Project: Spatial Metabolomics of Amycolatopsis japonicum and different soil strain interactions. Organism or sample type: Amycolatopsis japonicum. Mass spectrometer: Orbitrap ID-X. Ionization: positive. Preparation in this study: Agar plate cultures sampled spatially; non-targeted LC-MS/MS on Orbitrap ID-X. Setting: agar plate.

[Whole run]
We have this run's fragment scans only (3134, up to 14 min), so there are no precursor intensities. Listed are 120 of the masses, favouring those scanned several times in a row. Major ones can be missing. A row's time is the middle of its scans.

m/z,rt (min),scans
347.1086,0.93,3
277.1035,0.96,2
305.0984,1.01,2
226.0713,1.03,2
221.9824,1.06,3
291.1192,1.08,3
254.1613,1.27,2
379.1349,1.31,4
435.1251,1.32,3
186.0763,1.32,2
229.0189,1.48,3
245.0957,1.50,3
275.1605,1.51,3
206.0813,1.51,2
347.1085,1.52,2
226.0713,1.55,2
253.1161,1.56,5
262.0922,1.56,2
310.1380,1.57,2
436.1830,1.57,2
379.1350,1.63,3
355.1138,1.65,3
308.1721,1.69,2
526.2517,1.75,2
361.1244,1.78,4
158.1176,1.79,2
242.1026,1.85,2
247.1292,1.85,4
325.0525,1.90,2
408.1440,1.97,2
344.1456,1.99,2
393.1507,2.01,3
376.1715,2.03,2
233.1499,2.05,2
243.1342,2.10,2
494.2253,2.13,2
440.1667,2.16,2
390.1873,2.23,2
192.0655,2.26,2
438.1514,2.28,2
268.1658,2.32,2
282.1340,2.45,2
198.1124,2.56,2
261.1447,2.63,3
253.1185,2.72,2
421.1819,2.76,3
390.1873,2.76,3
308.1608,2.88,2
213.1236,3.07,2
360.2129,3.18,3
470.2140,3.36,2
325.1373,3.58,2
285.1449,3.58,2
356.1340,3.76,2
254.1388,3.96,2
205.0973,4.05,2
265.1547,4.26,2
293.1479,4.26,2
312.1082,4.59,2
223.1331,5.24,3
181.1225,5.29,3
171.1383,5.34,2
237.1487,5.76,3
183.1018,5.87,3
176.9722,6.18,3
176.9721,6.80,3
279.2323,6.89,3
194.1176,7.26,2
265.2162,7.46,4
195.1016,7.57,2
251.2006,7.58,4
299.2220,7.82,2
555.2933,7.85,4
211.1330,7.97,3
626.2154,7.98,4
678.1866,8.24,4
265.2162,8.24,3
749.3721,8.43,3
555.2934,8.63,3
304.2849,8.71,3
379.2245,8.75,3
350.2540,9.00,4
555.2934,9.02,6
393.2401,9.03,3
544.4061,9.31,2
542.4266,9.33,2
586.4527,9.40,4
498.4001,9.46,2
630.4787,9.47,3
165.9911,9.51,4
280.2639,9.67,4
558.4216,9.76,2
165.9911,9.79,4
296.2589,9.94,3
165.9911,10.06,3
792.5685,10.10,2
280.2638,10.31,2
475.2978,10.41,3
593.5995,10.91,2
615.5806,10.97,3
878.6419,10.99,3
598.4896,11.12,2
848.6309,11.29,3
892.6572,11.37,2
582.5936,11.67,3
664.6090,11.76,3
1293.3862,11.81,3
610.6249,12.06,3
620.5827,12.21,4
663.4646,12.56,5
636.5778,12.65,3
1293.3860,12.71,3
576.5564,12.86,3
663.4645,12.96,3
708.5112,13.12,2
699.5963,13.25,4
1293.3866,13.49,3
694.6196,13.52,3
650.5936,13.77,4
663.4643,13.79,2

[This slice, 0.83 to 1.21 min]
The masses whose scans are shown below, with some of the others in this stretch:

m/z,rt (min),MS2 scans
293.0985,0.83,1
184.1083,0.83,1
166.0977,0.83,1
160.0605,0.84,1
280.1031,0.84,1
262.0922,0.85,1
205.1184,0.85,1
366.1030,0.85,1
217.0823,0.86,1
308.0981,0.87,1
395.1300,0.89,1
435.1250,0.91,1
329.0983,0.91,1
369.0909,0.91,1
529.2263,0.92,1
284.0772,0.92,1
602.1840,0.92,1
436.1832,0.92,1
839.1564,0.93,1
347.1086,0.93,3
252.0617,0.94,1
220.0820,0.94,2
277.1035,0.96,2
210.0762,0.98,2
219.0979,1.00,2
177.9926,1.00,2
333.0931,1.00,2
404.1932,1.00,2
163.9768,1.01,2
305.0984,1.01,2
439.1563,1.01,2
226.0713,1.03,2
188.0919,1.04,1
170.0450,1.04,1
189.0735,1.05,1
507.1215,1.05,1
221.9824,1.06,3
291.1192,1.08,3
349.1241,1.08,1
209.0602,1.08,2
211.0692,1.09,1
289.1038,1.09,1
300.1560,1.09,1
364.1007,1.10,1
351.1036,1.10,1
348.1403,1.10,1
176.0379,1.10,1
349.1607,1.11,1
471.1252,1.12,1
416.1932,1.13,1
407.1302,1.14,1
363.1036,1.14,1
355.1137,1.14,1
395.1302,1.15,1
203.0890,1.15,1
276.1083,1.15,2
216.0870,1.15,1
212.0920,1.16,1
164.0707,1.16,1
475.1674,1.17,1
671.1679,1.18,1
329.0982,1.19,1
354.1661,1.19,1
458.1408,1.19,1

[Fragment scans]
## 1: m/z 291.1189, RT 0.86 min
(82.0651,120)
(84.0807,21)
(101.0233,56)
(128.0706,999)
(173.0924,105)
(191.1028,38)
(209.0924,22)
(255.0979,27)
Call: Tentatively N-succinyl-LL-2,6-diaminopimelic acid, NC(CCCC(NC(=O)CCC(=O)O)C(=O)O)C(=O)O (C11H18N2O7, [M+H]+). Class: Carboxylic acids and derivatives.
Possible structures for C11H18N2O7 [M+H]+ (probability): N-succinyl-LL-2,6-diaminopimelic acid, NC(CCCC(NC(=O)CCC(=O)O)C(=O)O)C(=O)O (0.68); something else (0.32)
Peak assignments: 173.0924: C7H13N2O3+; 128.0706: C6H10NO2+; 101.0233: C4H5O3+; 82.0651: C5H8N+

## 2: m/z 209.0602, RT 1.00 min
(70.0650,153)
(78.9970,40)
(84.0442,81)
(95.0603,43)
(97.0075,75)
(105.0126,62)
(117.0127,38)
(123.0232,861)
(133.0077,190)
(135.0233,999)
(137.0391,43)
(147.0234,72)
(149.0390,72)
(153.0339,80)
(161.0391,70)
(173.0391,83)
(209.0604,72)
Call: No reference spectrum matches. No formula scored well. By mass alone: 84.0442 C4H6NO+, 70.0650 C4H8N+.

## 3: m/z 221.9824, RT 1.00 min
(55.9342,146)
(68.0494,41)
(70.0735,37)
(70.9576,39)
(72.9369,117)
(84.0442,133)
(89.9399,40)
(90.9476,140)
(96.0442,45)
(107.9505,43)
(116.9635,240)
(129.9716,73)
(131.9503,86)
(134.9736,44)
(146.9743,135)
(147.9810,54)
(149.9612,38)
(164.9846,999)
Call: Likely inorganic or metal-containing ion.

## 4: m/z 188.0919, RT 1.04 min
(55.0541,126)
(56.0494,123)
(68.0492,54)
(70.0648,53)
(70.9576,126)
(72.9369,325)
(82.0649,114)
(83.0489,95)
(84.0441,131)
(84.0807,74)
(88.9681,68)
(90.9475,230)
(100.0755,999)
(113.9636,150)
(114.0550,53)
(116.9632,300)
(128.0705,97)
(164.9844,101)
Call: Likely formula C8H13NO4 ([M+H]+, ion C8H14NO4+). A better scan would help confirm this.
Possible structures for C8H13NO4 [M+H]+ (probability): 6-acetamido-2-oxohexanoic acid, CC(=O)NCCCCC(=O)C(=O)O (0.16); something else (0.84)
Peak assignments: 128.0705: C6H10NO2+ loss of C2H4O2; 114.0550: C5H8NO2+ loss of C3H6O2; 100.0755: C5H10NO+ loss of C3H4O3; 84.0807: C5H10N+; 84.0441: C4H6NO+; 83.0489: C5H7O+; 82.0649: C5H8N+; 70.0648: C4H8N+; 68.0492: C4H6N+; 56.0494: C3H6N+; 55.0541: C4H7+

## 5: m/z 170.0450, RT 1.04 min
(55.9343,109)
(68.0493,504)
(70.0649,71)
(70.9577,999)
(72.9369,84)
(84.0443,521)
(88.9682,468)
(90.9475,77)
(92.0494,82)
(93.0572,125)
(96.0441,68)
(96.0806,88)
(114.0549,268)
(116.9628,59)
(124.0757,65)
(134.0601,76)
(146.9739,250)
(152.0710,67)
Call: The ion is C7H8NO4+. Another ion of the same compound would help confirm this. Much of the strong signal is not assigned to this ion.

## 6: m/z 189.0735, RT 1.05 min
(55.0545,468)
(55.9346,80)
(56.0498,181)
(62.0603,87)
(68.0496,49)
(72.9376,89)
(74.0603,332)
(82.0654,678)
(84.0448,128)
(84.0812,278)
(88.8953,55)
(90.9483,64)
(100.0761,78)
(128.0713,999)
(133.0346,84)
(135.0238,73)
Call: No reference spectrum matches. No formula scored well. By mass alone: 84.0812 C5H10N+, 84.0448 C4H6NO+, 82.0654 C5H8N+, 56.0498 C3H6N+.

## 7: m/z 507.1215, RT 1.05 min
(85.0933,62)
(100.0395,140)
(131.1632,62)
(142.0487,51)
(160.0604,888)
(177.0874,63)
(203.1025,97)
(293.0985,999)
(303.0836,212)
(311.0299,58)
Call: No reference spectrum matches. Formula candidates: C18H27N4O9S2+, score 0.19. By mass alone: 160.0604 C6H10NO4+, 100.0395 C4H6NO2+.

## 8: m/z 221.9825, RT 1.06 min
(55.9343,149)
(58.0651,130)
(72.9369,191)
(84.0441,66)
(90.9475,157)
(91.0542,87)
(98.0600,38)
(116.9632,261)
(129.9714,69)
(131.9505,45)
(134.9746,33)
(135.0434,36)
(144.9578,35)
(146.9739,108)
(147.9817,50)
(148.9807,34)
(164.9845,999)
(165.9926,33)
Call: Likely inorganic or metal-containing ion.

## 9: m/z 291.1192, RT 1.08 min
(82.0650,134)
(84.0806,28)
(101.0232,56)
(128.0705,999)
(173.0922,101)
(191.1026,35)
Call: Tentatively N-succinyl-LL-2,6-diaminopimelic acid, NC(CCCC(NC(=O)CCC(=O)O)C(=O)O)C(=O)O (C11H18N2O7, [M+H]+). Class: Carboxylic acids and derivatives.
Possible structures for C11H18N2O7 [M+H]+ (probability): N-succinyl-LL-2,6-diaminopimelic acid, NC(CCCC(NC(=O)CCC(=O)O)C(=O)O)C(=O)O (0.68); something else (0.32)
Peak assignments: 173.0922: C7H13N2O3+; 128.0705: C6H10NO2+; 101.0232: C4H5O3+; 82.0650: C5H8N+

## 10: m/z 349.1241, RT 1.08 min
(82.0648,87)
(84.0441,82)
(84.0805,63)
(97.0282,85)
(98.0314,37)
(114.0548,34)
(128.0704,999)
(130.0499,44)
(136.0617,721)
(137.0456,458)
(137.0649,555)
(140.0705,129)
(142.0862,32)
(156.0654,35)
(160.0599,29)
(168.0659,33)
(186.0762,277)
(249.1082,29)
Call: The ion is C13H21N2O9+. A better scan would help confirm this.

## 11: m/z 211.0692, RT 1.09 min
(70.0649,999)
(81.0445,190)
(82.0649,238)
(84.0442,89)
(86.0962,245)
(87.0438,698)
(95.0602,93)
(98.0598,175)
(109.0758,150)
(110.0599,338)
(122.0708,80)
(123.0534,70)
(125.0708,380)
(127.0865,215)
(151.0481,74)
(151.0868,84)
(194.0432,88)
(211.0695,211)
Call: Tentatively Aceglutamide, CC(=O)NC(CCC(N)=O)C(=O)O (C7H12N2O4, [M+Na]+). This spectrum alone may not be enough to confirm it.
Possible structures for C7H12N2O4 [M+Na]+ (probability): Aceglutamide, CC(=O)NC(CCC(N)=O)C(=O)O (0.61); something else (0.39)
Peak assignments: 211.0695: C7H12N2NaO4+ (precursor); 194.0432: C7H9NNaO4+ loss of NH3; 151.0481: C5H8N2NaO2+ loss of C2H4O2; 127.0865: C6H11N2O+ loss of CHNaO3; 125.0708: C6H9N2O+ loss of CH3NaO3; 123.0534: C4H8N2NaO+ loss of C3H4O3; 110.0599: C6H8NO+; 109.0758: C6H9N2+; 98.0598: C5H8NO+; 95.0602: C5H7N2+; 87.0438: C4H7O2+; 86.0962: C5H12N+; 84.0442: C4H6NO+; 82.0649: C5H8N+; 81.0445: C4H5N2+; 70.0649: C4H8N+

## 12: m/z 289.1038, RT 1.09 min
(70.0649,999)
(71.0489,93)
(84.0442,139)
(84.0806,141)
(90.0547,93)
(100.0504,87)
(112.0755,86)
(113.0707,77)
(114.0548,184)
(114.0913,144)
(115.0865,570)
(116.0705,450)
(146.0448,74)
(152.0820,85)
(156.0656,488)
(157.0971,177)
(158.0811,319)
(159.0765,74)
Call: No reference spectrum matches. Formula candidates: C11H17N2O7+, score 0.59. Top candidate: [M+H]+ of C11H16N2O7. Under C11H17N2O7+: fragment formulas: 159.0765 C6H11N2O3+, 158.0811 C7H12NO3+, 157.0971 C7H13N2O2+, 156.0656 C7H10NO3+, 146.0448 C5H8NO4+, 116.0705 C5H10NO2+, 115.0865 C5H11N2O+, 114.0913 C6H12NO+, 114.0548 C5H8NO2+, 113.0707 C5H9N2O+, 112.0755 C6H10NO+, 90.0547 C3H8NO2+, 84.0806 C5H10N+, 84.0442 C4H6NO+, 71.0489 C4H7O+, 70.0649 C4H8N+.

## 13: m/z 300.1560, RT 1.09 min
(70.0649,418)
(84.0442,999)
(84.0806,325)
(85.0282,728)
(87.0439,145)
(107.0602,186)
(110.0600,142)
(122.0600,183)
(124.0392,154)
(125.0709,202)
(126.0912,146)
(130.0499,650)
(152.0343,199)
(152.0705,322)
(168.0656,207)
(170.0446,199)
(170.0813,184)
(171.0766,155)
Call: Best formula C13H21N3O5 as [M+H]+; not identified further.
Peak assignments: 171.0766: C7H11N2O3+; 170.0813: C8H12NO3+; 170.0446: C7H8NO4+; 168.0656: C8H10NO3+; 152.0705: C8H10NO2+; 152.0343: C7H6NO3+; 130.0499: C5H8NO3+; 126.0912: C7H12NO+; 125.0709: C6H9N2O+; 124.0392: C6H6NO2+; 122.0600: C7H8NO+; 110.0600: C6H8NO+; 107.0602: C6H7N2+; 87.0439: C4H7O2+; 85.0282: C4H5O2+; 84.0806: C5H10N+; 84.0442: C4H6NO+; 70.0649: C4H8N+

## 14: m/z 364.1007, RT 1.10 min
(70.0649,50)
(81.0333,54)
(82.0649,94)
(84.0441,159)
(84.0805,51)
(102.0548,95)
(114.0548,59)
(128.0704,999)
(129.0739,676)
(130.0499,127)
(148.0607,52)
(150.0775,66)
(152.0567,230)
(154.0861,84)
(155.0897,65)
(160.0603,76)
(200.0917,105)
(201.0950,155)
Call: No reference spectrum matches. No formula scored well. By mass alone: 160.0603 C6H10NO4+, 154.0861 C8H12NO2+, 150.0775 C6H8N5+, 148.0607 C5H10NO4+, 130.0499 C5H8NO3+, 128.0704 C6H10NO2+, 114.0548 C5H8NO2+, 102.0548 C4H8NO2+, 84.0805 C5H10N+, 84.0441 C4H6NO+, 82.0649 C5H8N+, 81.0333 C5H5O+.

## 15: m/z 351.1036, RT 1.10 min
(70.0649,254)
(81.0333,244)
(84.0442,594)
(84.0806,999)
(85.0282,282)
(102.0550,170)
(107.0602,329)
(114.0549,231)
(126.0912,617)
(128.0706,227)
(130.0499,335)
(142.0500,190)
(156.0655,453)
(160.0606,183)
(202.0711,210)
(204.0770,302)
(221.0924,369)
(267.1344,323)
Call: Tentative composition C12H19N2O10+. Another ion of the same compound would help confirm this.
Peak assignments: 221.0924: C11H13N2O3+; 202.0711: C8H12NO5+; 160.0606: C6H10NO4+; 156.0655: C7H10NO3+; 142.0500: C6H8NO3+; 130.0499: C5H8NO3+; 128.0706: C6H10NO2+; 126.0912: C7H12NO+; 114.0549: C5H8NO2+; 107.0602: C6H7N2+; 102.0550: C4H8NO2+; 85.0282: C4H5O2+; 84.0806: C5H10N+; 84.0442: C4H6NO+; 81.0333: C5H5O+; 70.0649: C4H8N+

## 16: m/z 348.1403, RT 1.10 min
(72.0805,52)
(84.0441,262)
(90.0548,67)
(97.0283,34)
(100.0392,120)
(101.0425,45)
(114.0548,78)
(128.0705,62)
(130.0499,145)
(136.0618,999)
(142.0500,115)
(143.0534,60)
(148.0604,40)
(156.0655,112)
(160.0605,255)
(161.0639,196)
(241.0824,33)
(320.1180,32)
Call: Tentative composition C13H22N3O8+.

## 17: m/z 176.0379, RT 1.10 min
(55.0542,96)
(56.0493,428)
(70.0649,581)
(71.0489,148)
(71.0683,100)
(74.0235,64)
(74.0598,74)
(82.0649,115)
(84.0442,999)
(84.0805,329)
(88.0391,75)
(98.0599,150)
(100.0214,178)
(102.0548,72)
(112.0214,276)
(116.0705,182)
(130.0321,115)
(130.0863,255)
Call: The ion is C6H10NO3S+.
Peak assignments: 130.0321: C5H8NOS+ loss of CH2O2; 116.0705: C5H10NO2+ loss of COS; 112.0214: C5H6NS+ loss of CH2O2 + H2O; 102.0548: C4H8NO2+ loss of C2H2OS; 100.0214: C4H6NS+ loss of C2H4O3; 98.0599: C5H8NO+ loss of CH2O2S; 88.0391: C3H6NO2+ loss of C3H4OS; 84.0805: C5H10N+ loss of CO3S; 84.0442: C4H6NO+ loss of C2H4O2S; 82.0649: C5H8N+ loss of CH2O3S; 74.0598: C3H8NO+; 74.0235: C2H4NO2+; 71.0489: C4H7O+; 70.0649: C4H8N+; 56.0493: C3H6N+; 55.0542: C4H7+

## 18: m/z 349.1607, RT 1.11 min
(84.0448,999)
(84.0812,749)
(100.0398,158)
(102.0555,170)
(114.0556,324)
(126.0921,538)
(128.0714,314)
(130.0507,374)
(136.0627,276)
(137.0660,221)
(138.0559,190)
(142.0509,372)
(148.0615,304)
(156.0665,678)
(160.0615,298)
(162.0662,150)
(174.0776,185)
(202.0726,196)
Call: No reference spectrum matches. No formula scored well. By mass alone: 174.0776 C8H8N5+, 160.0615 C7H6N5+, 148.0615 C6H6N5+, 102.0555 C4H8NO2+, 100.0398 C4H6NO2+, 84.0812 C5H10N+, 84.0448 C4H6NO+.

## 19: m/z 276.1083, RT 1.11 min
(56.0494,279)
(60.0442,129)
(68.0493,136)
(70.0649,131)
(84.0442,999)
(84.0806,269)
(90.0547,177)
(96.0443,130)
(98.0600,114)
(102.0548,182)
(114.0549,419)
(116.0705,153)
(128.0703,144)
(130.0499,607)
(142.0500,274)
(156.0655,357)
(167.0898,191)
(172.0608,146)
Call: The ion is C11H18NO7+. Class: Carboxylic acids and derivatives.
Peak assignments: 172.0608: C7H10NO4+; 156.0655: C7H10NO3+; 142.0500: C6H8NO3+; 130.0499: C5H8NO3+; 128.0703: C6H10NO2+; 116.0705: C5H10NO2+; 114.0549: C5H8NO2+; 102.0548: C4H8NO2+; 98.0600: C5H8NO+; 96.0443: C5H6NO+; 90.0547: C3H8NO2+; 84.0806: C5H10N+; 84.0442: C4H6NO+; 70.0649: C4H8N+; 68.0493: C4H6N+; 60.0442: C2H6NO+; 56.0494: C3H6N+

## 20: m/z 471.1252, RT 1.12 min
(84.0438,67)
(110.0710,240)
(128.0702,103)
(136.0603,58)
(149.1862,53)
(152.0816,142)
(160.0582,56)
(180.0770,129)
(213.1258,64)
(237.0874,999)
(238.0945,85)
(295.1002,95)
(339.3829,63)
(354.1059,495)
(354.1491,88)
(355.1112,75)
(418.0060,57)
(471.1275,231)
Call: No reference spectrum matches. No formula scored well. By mass alone: 152.0816 C7H10N3O+, 128.0702 C6H10NO2+, 110.0710 C5H8N3+, 84.0438 C4H6NO+.

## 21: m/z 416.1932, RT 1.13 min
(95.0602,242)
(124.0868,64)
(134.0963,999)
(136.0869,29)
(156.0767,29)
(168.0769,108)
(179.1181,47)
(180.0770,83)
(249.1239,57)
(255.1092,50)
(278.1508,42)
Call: Tentative composition C20H26N5O5+.
Peak assignments: 255.1092: C10H15N4O4+; 249.1239: C13H17N2O3+; 180.0770: C8H10N3O2+; 179.1181: C10H15N2O+; 168.0769: C7H10N3O2+; 134.0963: C9H12N+; 124.0868: C6H10N3+; 95.0602: C5H7N2+

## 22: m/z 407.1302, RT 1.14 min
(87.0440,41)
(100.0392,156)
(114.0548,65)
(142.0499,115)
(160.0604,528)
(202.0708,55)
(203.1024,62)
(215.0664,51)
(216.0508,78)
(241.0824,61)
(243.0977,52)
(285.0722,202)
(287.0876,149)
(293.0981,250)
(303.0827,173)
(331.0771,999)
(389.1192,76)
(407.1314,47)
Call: Ion C15H23N2O11+; neutral C15H22N2O11, RDBE 6; structure open.
Peak assignments: 407.1314: C15H23N2O11+ (precursor); 389.1192: C15H21N2O10+ loss of H2O; 331.0771: C12H15N2O9+ loss of C3H8O2; 303.0827: C11H15N2O8+; 293.0981: C10H17N2O8+; 287.0876: C11H15N2O7+; 285.0722: C11H13N2O7+; 243.0977: C10H15N2O5+; 241.0824: C10H13N2O5+; 216.0508: C8H10NO6+; 215.0664: C8H11N2O5+; 203.1024: C8H15N2O4+; 202.0708: C8H12NO5+; 160.0604: C6H10NO4+; 142.0499: C6H8NO3+; 114.0548: C5H8NO2+; 100.0392: C4H6NO2+; 87.0440: C4H7O2+

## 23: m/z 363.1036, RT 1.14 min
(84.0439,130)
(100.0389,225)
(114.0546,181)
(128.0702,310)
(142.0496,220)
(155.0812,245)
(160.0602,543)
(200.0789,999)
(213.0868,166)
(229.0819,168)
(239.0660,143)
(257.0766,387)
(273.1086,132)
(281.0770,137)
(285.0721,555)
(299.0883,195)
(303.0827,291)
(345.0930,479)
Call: Tentative composition C13H19N2O10+.
Peak assignments: 345.0930: C13H17N2O9+ loss of H2O; 303.0827: C11H15N2O8+ loss of C2H4O2; 299.0883: C12H15N2O7+ loss of CH2O2 + H2O; 285.0721: C11H13N2O7+ loss of C2H6O3; 281.0770: C12H13N2O6+; 273.1086: C11H17N2O6+ loss of C2H2O4; 257.0766: C10H13N2O6+; 239.0660: C10H11N2O5+; 229.0819: C9H13N2O5+; 213.0868: C9H13N2O4+; 200.0789: C8H12N2O4+•; 160.0602: C6H10NO4+; 155.0812: C7H11N2O2+; 142.0496: C6H8NO3+; 128.0702: C6H10NO2+; 114.0546: C5H8NO2+; 100.0389: C4H6NO2+; 84.0439: C4H6NO+

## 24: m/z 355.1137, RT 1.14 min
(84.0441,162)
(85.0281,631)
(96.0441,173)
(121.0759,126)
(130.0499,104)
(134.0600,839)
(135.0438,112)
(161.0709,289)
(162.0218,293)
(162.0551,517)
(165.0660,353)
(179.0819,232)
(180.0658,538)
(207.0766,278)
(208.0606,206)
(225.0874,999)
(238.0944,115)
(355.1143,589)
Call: Tentative composition C15H19N2O8+.
Peak assignments: 355.1143: C15H19N2O8+ (precursor); 238.0944: C11H14N2O4+•; 225.0874: C10H13N2O4+; 208.0606: C10H10NO4+; 207.0766: C10H11N2O3+; 180.0658: C9H10NO3+; 179.0819: C9H11N2O2+; 165.0660: C8H9N2O2+; 162.0551: C9H8NO2+; 161.0709: C9H9N2O+; 135.0438: C8H7O2+; 134.0600: C8H8NO+; 130.0499: C5H8NO3+; 121.0759: C7H9N2+; 96.0441: C5H6NO+; 85.0281: C4H5O2+; 84.0441: C4H6NO+

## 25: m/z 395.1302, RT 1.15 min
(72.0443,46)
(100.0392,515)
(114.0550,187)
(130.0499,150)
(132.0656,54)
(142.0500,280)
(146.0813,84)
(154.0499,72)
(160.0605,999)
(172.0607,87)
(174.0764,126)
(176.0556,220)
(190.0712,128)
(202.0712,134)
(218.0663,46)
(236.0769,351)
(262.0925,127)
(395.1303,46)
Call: Likely formula C14H22N2O11 ([M+H]+, ion C14H23N2O11+). Class: Carboxylic acids and derivatives.
Peak assignments: 395.1303: C14H23N2O11+ (precursor); 262.0925: C10H16NO7+; 236.0769: C8H14NO7+; 218.0663: C8H12NO6+; 202.0712: C8H12NO5+; 190.0712: C7H12NO5+; 176.0556: C6H10NO5+; 174.0764: C7H12NO4+; 172.0607: C7H10NO4+; 160.0605: C6H10NO4+; 154.0499: C7H8NO3+; 146.0813: C6H12NO3+; 142.0500: C6H8NO3+; 132.0656: C5H10NO3+; 130.0499: C5H8NO3+; 114.0550: C5H8NO2+; 100.0392: C4H6NO2+; 72.0443: C3H6NO+

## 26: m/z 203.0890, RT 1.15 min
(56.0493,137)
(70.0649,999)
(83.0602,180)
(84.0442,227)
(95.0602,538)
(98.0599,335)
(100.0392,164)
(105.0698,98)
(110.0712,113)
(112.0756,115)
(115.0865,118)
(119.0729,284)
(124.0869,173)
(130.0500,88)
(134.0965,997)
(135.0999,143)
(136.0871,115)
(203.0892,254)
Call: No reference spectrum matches. No formula scored well. By mass alone: 136.0871 C7H10N3+, 130.0500 C5H8NO3+, 124.0869 C6H10N3+, 112.0756 C6H10NO+, 110.0712 C5H8N3+, 105.0698 C8H9+, 98.0599 C5H8NO+, 95.0602 C5H7N2+, 84.0442 C4H6NO+, 83.0602 C4H7N2+, 70.0649 C4H8N+, 56.0493 C3H6N+.

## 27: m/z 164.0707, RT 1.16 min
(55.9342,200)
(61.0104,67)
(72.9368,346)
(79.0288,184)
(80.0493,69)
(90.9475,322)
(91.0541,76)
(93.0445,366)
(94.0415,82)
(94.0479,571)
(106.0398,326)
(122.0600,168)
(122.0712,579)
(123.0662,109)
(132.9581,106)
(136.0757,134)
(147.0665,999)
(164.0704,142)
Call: Tentative composition C9H10NO2+.

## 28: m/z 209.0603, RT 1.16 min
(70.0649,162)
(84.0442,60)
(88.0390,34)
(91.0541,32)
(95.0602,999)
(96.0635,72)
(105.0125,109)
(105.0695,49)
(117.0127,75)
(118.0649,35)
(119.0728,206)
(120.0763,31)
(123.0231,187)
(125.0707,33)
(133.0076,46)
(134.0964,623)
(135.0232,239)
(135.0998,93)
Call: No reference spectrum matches. No formula scored well. By mass alone: 134.0964 C9H12N+, 95.0602 C5H7N2+, 84.0442 C4H6NO+, 70.0649 C4H8N+.

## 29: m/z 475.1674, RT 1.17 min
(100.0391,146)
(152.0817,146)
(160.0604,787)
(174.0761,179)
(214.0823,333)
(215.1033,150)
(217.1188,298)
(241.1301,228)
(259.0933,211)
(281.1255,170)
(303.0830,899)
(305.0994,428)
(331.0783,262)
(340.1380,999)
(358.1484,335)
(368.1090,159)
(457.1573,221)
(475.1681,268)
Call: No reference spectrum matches. Formula candidates: C18H27N4O11+, score 0.56. Top candidate: [M+H]+ of C18H26N4O11. Under C18H27N4O11+: fragment formulas: 457.1573 C18H25N4O10+, 368.1090 C15H18N3O8+, 340.1380 C16H22NO7+, 331.0783 C12H15N2O9+, 303.0830 C11H15N2O8+, 259.0933 C10H15N2O6+, 241.1301 C10H17N4O3+, 217.1188 C9H17N2O4+, 215.1033 C9H15N2O4+, 214.0823 C8H12N3O4+, 174.0761 C7H12NO4+, 160.0604 C6H10NO4+, 152.0817 C7H10N3O+, 100.0391 C4H6NO2+. Neutral losses: H2O to 457.1573.

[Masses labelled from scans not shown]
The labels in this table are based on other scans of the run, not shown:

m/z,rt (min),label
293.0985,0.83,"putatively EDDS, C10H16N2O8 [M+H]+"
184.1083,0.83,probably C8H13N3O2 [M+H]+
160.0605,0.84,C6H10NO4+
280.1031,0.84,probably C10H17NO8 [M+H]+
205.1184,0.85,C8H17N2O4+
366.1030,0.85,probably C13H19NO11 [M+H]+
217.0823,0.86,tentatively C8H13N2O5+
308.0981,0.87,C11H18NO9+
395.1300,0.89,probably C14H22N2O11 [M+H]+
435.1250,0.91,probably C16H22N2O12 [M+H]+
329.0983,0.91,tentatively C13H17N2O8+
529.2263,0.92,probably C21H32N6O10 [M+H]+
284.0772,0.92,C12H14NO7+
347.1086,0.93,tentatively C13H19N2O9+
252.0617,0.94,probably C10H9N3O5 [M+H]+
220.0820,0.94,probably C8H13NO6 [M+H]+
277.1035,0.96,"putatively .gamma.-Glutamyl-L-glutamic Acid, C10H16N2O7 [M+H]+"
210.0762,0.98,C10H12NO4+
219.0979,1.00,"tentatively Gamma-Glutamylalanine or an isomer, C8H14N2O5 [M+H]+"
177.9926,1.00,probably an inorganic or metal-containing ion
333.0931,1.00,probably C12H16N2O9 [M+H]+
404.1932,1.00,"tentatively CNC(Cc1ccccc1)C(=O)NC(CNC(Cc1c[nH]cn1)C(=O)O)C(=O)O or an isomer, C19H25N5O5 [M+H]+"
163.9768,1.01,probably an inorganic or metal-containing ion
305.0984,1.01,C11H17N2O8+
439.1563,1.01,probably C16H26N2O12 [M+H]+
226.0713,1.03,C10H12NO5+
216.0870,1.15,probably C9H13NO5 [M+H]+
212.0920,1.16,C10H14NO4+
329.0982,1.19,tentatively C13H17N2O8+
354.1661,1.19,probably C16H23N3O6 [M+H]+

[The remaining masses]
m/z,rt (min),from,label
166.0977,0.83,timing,probably [M+H-H2O]+ of the molecule that gives 184.1083 (C8H13N3O2)
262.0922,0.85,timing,probably [M+H-H2O]+ of the molecule that gives 280.1031 (C10H17NO8)
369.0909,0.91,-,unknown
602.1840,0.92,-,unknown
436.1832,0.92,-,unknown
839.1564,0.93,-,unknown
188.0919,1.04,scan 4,probably C8H13NO4 [M+H]+
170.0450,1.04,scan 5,probably C7H8NO4+ (the spectrum may be mixed)
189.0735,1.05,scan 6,unknown
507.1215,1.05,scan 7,unknown
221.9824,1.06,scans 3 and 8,probably an inorganic or metal-containing ion
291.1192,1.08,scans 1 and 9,"tentatively N-succinyl-LL-2,6-diaminopimelic acid, C11H18N2O7 [M+H]+"
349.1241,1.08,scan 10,probably C13H21N2O9+
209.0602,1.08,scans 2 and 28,unknown
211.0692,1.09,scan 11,"tentatively Aceglutamide, C7H12N2O4 [M+Na]+"
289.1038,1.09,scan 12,unknown
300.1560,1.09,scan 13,probably C13H21N3O5 [M+H]+
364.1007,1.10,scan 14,unknown
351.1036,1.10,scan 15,tentatively C12H19N2O10+
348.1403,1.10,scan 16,tentatively C13H22N3O8+
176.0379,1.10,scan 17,C6H10NO3S+
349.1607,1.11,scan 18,unknown
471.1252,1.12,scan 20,unknown
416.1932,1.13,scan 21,tentatively C20H26N5O5+
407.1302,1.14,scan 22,C15H23N2O11+
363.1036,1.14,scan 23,tentatively C13H19N2O10+
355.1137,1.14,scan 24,tentatively C15H19N2O8+
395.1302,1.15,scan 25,probably C14H22N2O11 [M+H]+
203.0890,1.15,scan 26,unknown
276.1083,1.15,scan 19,C11H18NO7+
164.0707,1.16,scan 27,tentatively C9H10NO2+
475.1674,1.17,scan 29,unknown
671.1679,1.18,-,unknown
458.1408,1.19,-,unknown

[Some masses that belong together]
- At 0.83 min, 2 masses probably come from one molecule, C8H13N3O2: 184.1083 [M+H]+ and 166.0977 [M+H-H2O]+.
- At 0.84 min, 2 masses probably come from one molecule, C10H17NO8: 280.1031 [M+H]+ and 262.0922 [M+H-H2O]+.